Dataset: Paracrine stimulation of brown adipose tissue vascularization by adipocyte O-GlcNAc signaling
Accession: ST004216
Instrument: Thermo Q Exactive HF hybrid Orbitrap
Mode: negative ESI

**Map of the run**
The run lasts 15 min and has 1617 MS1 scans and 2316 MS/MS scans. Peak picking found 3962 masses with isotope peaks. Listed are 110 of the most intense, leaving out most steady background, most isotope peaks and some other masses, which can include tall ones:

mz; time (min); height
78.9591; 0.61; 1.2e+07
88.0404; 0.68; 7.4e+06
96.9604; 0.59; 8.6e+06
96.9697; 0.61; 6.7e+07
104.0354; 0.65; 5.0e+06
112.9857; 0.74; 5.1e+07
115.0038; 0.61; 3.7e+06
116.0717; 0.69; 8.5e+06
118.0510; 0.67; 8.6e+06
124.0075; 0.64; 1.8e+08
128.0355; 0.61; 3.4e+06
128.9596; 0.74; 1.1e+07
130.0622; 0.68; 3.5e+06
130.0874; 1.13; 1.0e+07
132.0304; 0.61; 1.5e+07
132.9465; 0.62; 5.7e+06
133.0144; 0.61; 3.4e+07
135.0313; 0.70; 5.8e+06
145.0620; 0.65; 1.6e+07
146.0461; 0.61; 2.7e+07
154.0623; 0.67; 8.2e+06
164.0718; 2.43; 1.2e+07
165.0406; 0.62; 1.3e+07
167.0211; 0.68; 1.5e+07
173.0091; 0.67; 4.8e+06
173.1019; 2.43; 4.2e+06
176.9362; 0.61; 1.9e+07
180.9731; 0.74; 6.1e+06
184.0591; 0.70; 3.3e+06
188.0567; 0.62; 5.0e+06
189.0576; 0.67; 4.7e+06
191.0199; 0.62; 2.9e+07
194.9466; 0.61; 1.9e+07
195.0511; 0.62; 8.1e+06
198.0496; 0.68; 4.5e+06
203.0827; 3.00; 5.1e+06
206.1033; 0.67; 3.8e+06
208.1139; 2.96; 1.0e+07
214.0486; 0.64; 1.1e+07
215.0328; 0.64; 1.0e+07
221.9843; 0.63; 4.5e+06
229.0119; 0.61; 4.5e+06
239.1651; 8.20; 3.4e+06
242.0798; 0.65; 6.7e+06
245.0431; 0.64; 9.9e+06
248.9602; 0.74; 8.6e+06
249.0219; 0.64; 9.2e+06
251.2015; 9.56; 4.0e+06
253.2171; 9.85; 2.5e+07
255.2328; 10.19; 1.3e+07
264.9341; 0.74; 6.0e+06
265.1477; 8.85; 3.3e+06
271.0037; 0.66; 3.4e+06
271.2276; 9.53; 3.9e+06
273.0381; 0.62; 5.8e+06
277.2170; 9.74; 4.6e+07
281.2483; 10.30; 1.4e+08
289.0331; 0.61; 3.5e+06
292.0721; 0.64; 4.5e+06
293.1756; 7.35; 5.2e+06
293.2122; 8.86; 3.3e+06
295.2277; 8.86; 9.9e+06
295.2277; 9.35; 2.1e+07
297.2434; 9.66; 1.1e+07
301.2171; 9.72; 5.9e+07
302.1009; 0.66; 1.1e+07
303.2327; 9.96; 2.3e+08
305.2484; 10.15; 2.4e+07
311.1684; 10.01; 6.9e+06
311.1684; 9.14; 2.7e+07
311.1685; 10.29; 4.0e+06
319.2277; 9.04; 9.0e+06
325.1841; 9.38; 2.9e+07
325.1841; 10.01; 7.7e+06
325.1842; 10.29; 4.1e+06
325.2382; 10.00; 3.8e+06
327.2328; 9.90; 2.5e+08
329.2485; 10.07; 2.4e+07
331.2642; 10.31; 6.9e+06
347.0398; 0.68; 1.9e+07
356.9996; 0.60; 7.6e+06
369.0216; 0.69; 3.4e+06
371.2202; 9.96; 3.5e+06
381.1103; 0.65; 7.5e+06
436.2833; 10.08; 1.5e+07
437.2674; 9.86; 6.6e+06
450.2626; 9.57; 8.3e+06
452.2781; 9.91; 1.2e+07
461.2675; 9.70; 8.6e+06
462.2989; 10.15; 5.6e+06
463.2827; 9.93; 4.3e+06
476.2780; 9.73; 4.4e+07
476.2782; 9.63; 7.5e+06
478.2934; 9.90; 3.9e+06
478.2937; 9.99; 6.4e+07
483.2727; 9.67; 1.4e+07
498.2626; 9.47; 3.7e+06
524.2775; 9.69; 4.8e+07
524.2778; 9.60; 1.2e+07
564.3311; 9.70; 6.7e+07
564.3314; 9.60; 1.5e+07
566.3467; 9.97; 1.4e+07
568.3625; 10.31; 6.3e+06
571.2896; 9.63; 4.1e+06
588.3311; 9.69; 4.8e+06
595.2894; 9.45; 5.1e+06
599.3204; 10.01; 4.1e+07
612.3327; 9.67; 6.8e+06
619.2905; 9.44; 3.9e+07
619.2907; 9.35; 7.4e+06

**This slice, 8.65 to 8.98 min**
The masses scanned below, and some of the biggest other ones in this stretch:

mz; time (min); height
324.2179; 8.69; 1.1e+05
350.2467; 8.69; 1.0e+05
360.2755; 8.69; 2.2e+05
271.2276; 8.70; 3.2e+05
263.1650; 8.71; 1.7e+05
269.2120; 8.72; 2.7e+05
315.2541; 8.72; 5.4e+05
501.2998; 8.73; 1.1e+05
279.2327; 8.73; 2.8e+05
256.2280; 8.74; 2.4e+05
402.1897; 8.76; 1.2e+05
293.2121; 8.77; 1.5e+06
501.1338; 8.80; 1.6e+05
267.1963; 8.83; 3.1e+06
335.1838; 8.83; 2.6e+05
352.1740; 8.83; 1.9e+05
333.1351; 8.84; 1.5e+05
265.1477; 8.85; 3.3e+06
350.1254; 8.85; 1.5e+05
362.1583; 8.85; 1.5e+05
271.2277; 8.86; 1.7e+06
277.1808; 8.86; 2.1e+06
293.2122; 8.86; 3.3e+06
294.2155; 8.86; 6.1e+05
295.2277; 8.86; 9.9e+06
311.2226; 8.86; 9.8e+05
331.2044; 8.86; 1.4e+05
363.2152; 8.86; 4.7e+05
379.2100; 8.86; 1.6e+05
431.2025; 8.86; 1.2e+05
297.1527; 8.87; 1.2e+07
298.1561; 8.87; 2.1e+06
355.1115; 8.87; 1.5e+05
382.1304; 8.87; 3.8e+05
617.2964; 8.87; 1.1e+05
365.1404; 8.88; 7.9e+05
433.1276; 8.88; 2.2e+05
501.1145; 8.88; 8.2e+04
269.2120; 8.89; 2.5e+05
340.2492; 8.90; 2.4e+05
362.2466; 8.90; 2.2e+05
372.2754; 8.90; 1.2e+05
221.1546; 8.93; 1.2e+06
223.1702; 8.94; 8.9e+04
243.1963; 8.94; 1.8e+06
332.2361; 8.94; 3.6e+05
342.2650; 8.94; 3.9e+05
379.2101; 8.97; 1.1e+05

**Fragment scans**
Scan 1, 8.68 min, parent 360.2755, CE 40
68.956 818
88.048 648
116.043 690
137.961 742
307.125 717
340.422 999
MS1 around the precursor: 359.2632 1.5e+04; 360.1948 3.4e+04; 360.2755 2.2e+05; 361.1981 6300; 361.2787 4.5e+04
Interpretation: Tentative composition C19H38NO5-. A better scan would help confirm this. Much of the strong signal is not assigned to this ion.

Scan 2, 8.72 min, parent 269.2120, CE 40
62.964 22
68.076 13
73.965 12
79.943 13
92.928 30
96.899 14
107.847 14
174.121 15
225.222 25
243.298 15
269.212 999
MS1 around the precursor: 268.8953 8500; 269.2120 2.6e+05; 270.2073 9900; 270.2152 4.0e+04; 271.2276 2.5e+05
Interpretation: Tentative composition C16H29O3-. A better scan would help confirm this.

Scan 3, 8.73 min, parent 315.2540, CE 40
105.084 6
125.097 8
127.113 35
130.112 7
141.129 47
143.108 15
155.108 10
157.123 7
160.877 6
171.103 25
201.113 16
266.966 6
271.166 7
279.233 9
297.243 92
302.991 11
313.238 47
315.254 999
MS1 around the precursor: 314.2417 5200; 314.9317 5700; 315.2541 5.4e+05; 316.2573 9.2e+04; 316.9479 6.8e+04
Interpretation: [M-H]-, C18H36O4, CCCCCCCCC(O)C(O)CCCCCCCC(=O)O, 9,10-Dihydroxystearic acid [level 2] Lipid shorthand: FA 18:0;O2. Chain, branch and double-bond positions are not determined. Class: Fatty Acyls.
Assigned peaks: 127.113: C8H15O-; 141.129: C9H17O-; 155.108: C9H15O2-; 171.103: C9H15O3-; 201.113: C10H17O4-; 279.233: C18H31O2-; 297.243: C18H33O3-; 315.254: precursor

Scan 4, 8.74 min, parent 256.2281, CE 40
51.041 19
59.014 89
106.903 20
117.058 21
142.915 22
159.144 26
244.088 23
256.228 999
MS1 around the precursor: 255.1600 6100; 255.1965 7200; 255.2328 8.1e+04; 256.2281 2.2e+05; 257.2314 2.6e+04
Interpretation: Tentative composition C15H30NO2-. A better scan would help confirm this.

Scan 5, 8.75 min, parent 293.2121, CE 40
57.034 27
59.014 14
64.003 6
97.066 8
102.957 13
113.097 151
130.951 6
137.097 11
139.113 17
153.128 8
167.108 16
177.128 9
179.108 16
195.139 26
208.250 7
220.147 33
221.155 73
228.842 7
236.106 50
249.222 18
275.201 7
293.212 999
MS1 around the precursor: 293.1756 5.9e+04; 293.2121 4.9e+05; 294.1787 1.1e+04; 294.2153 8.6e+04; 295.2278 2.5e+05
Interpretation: Probably FA 18:3;O, C18H30O3, as [M-H]-.
Assigned peaks: 57.034: C3H5O-; 59.014: C2H3O2-; 97.066: C6H9O-; 113.097: C7H13O-; 137.097: C9H13O-; 139.113: C9H15O-; 153.128: C10H17O-; 167.108: C10H15O2-; 177.128: C12H17O-; 179.108: C11H15O2-; 195.139: C12H19O2-; 220.147: C14H20O2-•; 221.155: C14H21O2-; 249.222: C17H29O-; 275.201: C18H27O2-; 293.212: precursor

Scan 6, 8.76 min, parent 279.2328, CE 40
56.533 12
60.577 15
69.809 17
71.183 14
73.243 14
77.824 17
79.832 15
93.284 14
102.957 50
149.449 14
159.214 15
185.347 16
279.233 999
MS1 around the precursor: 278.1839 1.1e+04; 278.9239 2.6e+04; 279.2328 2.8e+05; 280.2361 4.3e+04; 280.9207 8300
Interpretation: Tentative composition C18H31O2-. A better scan would help confirm this.

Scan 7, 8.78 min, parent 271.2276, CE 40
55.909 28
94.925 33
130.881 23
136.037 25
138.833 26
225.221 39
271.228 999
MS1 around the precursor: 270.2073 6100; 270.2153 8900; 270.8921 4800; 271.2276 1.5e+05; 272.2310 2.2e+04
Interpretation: Ion formula C16H31O3-; adduct and structure open. A better scan would help confirm this.

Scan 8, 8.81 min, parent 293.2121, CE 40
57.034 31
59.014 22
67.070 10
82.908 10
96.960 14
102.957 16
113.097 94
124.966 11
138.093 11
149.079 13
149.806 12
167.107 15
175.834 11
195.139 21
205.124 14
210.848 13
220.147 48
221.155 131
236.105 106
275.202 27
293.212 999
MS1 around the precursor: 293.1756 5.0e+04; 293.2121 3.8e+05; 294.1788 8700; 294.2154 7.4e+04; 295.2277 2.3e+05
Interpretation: Tentative composition C16H30NaO3-. Another ion of the same compound would help confirm this.

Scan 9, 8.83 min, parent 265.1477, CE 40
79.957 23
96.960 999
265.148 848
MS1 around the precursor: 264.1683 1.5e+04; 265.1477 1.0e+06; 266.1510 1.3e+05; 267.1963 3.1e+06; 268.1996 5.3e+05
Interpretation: [M-H]- of C12H26O4S: Dodecyl sulfate, CCCCCCCCCCCCOS(=O)(=O)O, or an isomer much like it. Class: Organic sulfuric acids and derivatives.
Assigned peaks: 96.960: HO4S-; 265.148: precursor

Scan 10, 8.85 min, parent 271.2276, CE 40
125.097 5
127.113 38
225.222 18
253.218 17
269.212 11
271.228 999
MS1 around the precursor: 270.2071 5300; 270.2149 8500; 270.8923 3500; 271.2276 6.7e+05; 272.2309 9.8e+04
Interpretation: Ion formula C16H31O3-; adduct and structure open. Class: Fatty Acyls.
Assigned peaks: 125.097: C8H13O-; 127.113: C8H15O-; 225.222: C15H29O-; 253.218: C16H29O2-; 271.228: precursor

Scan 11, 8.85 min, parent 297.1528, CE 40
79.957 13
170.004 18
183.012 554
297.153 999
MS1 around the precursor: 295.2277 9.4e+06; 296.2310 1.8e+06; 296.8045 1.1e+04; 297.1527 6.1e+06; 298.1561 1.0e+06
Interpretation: Ion formula C16H25O3S-; adduct and structure open. Class: Benzene and substituted derivatives.
Assigned peaks: 183.012: C8H7O3S-; 297.153: precursor

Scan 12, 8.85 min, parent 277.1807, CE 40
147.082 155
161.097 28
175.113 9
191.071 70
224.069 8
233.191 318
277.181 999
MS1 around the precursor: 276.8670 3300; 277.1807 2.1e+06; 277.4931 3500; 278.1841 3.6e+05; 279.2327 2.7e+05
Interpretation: Ion C17H25O3-, likely [M-H]- of C17H26O3; structure open.
Assigned peaks: 147.082: C10H11O-; 161.097: C11H13O-; 191.071: C11H11O3-; 233.191: C16H25O-; 277.181: precursor

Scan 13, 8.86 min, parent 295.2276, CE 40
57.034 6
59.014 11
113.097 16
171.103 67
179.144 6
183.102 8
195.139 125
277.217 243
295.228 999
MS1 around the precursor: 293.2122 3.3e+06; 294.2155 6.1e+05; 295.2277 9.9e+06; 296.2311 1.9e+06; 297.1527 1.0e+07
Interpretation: Ion formula C18H31O3-; adduct and structure open.
Assigned peaks: 59.014: C2H3O2-; 113.097: C7H13O-; 171.103: C9H15O3-; 195.139: C12H19O2-; 277.217: C18H29O2-; 295.228: precursor

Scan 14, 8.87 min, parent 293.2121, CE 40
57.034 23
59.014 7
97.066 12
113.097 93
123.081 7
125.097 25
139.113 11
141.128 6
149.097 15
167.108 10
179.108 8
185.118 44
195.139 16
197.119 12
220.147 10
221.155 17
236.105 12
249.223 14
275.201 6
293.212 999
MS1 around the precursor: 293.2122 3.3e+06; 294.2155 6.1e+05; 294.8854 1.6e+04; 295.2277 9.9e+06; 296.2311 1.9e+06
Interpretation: Level 3: C18H30O3 | [M-H]- | FA 18:3;O or isomer.
Assigned peaks: 113.097: C7H13O-; 139.113: C9H15O-; 149.097: C10H13O-; 167.108: C10H15O2-; 179.108: C11H15O2-; 195.139: C12H19O2-; 220.147: C14H20O2-•; 221.155: C14H21O2-; 249.223: C17H29O-; 275.201: C18H27O2-; 293.212: precursor

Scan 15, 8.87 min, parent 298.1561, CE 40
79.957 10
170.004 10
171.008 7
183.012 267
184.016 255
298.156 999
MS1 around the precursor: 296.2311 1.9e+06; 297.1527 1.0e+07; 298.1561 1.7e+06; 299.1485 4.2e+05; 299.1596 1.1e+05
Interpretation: Ion C16H25O3S-, likely [M-H]- of C16H26O3S; structure open. Class: Benzene and substituted derivatives. What was isolated is the M+1 isotope of that ion.

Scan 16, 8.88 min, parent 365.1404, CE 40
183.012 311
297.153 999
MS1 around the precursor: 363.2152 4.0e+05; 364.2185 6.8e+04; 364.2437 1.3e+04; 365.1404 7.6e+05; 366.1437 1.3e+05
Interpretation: Comes out with scan 11, and the two masses fit one molecule, C16H26O3S, as [M-H]- there and [M-H+HCOONa]- here. That would make the ion C17H26NaO5S-.
Assigned peaks: 183.012: C8H7O3S-; 297.153: C16H25O3S-

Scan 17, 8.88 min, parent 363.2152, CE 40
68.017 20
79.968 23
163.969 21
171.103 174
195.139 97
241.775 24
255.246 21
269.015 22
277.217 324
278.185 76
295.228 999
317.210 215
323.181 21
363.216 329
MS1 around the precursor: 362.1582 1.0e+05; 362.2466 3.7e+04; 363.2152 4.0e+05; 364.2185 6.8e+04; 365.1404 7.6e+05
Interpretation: Elutes with scan 13, and the two masses fit one molecule, C18H32O3, as [M-H]- there and [M-H+HCOONa]- here. So this ion is probably C19H32NaO5-.
Assigned peaks: 171.103: C9H15O3-; 195.139: C12H19O2-; 277.217: C18H29O2-; 295.228: C18H31O3-; 317.210: C18H30NaO3-; 363.216: precursor

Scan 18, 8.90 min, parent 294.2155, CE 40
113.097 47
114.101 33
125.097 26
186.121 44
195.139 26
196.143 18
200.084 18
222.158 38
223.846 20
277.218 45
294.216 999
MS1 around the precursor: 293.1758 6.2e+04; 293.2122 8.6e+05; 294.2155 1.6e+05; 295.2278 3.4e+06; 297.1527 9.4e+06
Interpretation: Ion formula C18H29O3-; adduct and structure open. What was isolated is the M+1 isotope of that ion.

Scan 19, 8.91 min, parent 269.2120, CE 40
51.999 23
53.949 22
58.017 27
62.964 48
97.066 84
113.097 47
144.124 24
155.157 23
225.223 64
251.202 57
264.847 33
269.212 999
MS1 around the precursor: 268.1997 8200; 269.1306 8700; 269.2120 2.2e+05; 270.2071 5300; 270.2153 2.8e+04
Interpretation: Tentative composition C16H29O3-.
Candidates for C16H30O3 [M-H]-, with the chance of each: 0.22 11-Oxohexadecanoic acid, CCCCCC(=O)CCCCCCCCCC(=O)O; 0.08 7-Keto palmitic acid, CCCCCCCCCC(=O)CCCCCC(=O)O; 0.04 9-Oxohexadecanoic acid, CCCCCCCC(=O)CCCCCCCC(=O)O; 0.66 not listed
Assigned peaks: 97.066: C6H9O-; 113.097: C7H13O-; 225.223: C15H29O-; 251.202: C16H27O2-; 269.212: precursor

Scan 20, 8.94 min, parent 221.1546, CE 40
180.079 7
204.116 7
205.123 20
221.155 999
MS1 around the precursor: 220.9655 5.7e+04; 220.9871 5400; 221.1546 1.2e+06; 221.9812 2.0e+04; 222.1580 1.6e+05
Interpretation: Ion formula C14H21O2-; adduct and structure open. May be an in-source fragment.
Assigned peaks: 205.123: C13H17O2-; 221.155: precursor

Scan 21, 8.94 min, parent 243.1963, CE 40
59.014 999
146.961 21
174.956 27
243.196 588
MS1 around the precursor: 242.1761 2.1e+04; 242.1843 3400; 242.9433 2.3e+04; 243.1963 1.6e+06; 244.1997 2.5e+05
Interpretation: Tentatively hydroxytetradecanoate, CCCCCCCCCCCC(O)CC(=O)O or a related isomer (C14H28O3, [M-H]-). Class: Fatty Acyls.
Assigned peaks: 59.014: C2H3O2-; 243.196: precursor

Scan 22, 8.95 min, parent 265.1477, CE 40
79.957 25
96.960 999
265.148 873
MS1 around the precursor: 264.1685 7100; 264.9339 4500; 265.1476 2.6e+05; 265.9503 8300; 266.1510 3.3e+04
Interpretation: Tentative composition C12H25O4S-.
Candidates for C12H26O4S [M-H]-, with the chance of each: 0.10 dodecan-6-yl hydrogen sulfate, CCCCCCC(CCCCC)OS(=O)(=O)O; 0.06 dodecan-5-yl hydrogen sulfate, CCCCCCCC(CCCC)OS(=O)(=O)O; 0.06 Dodecyl sulfate, CCCCCCCCCCCCOS(=O)(=O)O; 0.05 2-methylundecyl hydrogen sulfate, CCCCCCCCCC(C)COS(=O)(=O)O; 0.04 7-methylundecyl hydrogen sulfate, CCCCC(C)CCCCCCOS(=O)(=O)O; 0.69 not listed
Assigned peaks: 96.960: HO4S-; 265.148: precursor

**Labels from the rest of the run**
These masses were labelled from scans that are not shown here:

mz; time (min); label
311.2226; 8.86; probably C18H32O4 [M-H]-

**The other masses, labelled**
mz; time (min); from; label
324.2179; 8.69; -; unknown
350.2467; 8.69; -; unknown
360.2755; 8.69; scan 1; tentatively C19H38NO5- (the spectrum may be mixed)
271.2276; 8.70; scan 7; probably C16H31O3-
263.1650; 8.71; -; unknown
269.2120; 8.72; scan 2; tentatively C16H29O3-
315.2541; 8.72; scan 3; putatively 9,10-Dihydroxystearic acid or an isomer, C18H36O4 [M-H]-
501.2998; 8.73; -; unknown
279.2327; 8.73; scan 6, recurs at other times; tentatively C18H31O2- (perhaps background, or a peak's tail)
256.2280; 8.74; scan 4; tentatively C15H30NO2-
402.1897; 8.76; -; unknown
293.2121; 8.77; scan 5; likely FA 18:3;O, C18H30O3 [M-H]-
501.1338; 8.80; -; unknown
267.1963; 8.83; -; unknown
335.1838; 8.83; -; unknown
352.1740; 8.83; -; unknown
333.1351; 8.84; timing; probably [M-H+HCOONa]- of the molecule that gives 265.1477 (Dodecyl sulfate or an isomer), usually a lab contaminant
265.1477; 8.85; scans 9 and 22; Dodecyl sulfate or an isomer, C12H26O4S [M-H]-, usually a lab contaminant
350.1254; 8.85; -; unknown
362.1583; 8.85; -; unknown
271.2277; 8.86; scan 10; C16H31O3-
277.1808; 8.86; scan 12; probably C17H26O3 [M-H]-
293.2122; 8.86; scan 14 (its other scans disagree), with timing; tentatively FA 18:3;O or an isomer, C18H30O3 [M-H]-, though it may just be [M-H-H2O]- of the molecule that gives 311.2226 (C18H32O4)
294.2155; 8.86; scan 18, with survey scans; probably an isotope peak of 293.2122
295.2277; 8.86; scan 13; C18H31O3-, which with 331.2044 and 363.2152 fits [M-H]- of C18H32O3
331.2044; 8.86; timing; probably [M+Cl]- of the molecule that gives 295.2277 (C18H32O3)
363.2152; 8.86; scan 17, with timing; probably [M-H+HCOONa]- of the molecule that gives 295.2277 (C18H32O3)
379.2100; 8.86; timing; probably [M-H+HCOONa]- of the molecule that gives 311.2226 (C18H32O4)
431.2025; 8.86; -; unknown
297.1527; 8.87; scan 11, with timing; probably [M-H]- of the molecule that gives 365.1404 (C16H26O3S)
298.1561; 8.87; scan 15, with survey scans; probably an isotope peak of 297.1527
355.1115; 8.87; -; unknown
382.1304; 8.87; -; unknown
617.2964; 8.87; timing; probably [2M+Na-2H]- of the molecule that gives 365.1404 (C16H26O3S)
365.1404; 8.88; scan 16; probably C16H26O3S [M-H+HCOONa]-
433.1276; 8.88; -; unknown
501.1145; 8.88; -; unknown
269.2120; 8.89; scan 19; tentatively C16H29O3-
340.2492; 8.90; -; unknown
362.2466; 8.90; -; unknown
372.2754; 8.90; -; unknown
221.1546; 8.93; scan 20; C14H21O2-
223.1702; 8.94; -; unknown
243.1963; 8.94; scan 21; tentatively hydroxytetradecanoate or an isomer, C14H28O3 [M-H]-
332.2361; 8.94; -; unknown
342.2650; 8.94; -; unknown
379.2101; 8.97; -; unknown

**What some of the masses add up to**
- At 8.85 min, 2 masses probably come from one molecule, Dodecyl sulfate or an isomer (C12H26O4S), usually a lab contaminant: 265.1477 [M-H]- and 333.1351 [M-H+HCOONa]-.
- At 8.86 min, 2 masses probably come from one molecule, C18H32O4: 311.2226 [M-H]- and 379.2100 [M-H+HCOONa]-.
- At 8.86 min, 3 masses probably come from one molecule, C18H32O3: 295.2277 [M-H]-, 331.2044 [M+Cl]- and 363.2152 [M-H+HCOONa]-.
- At 8.88 min, 3 masses probably come from one molecule, C16H26O3S: 365.1404 [M-H+HCOONa]-, 297.1527 [M-H]- and 617.2964 [2M+Na-2H]-.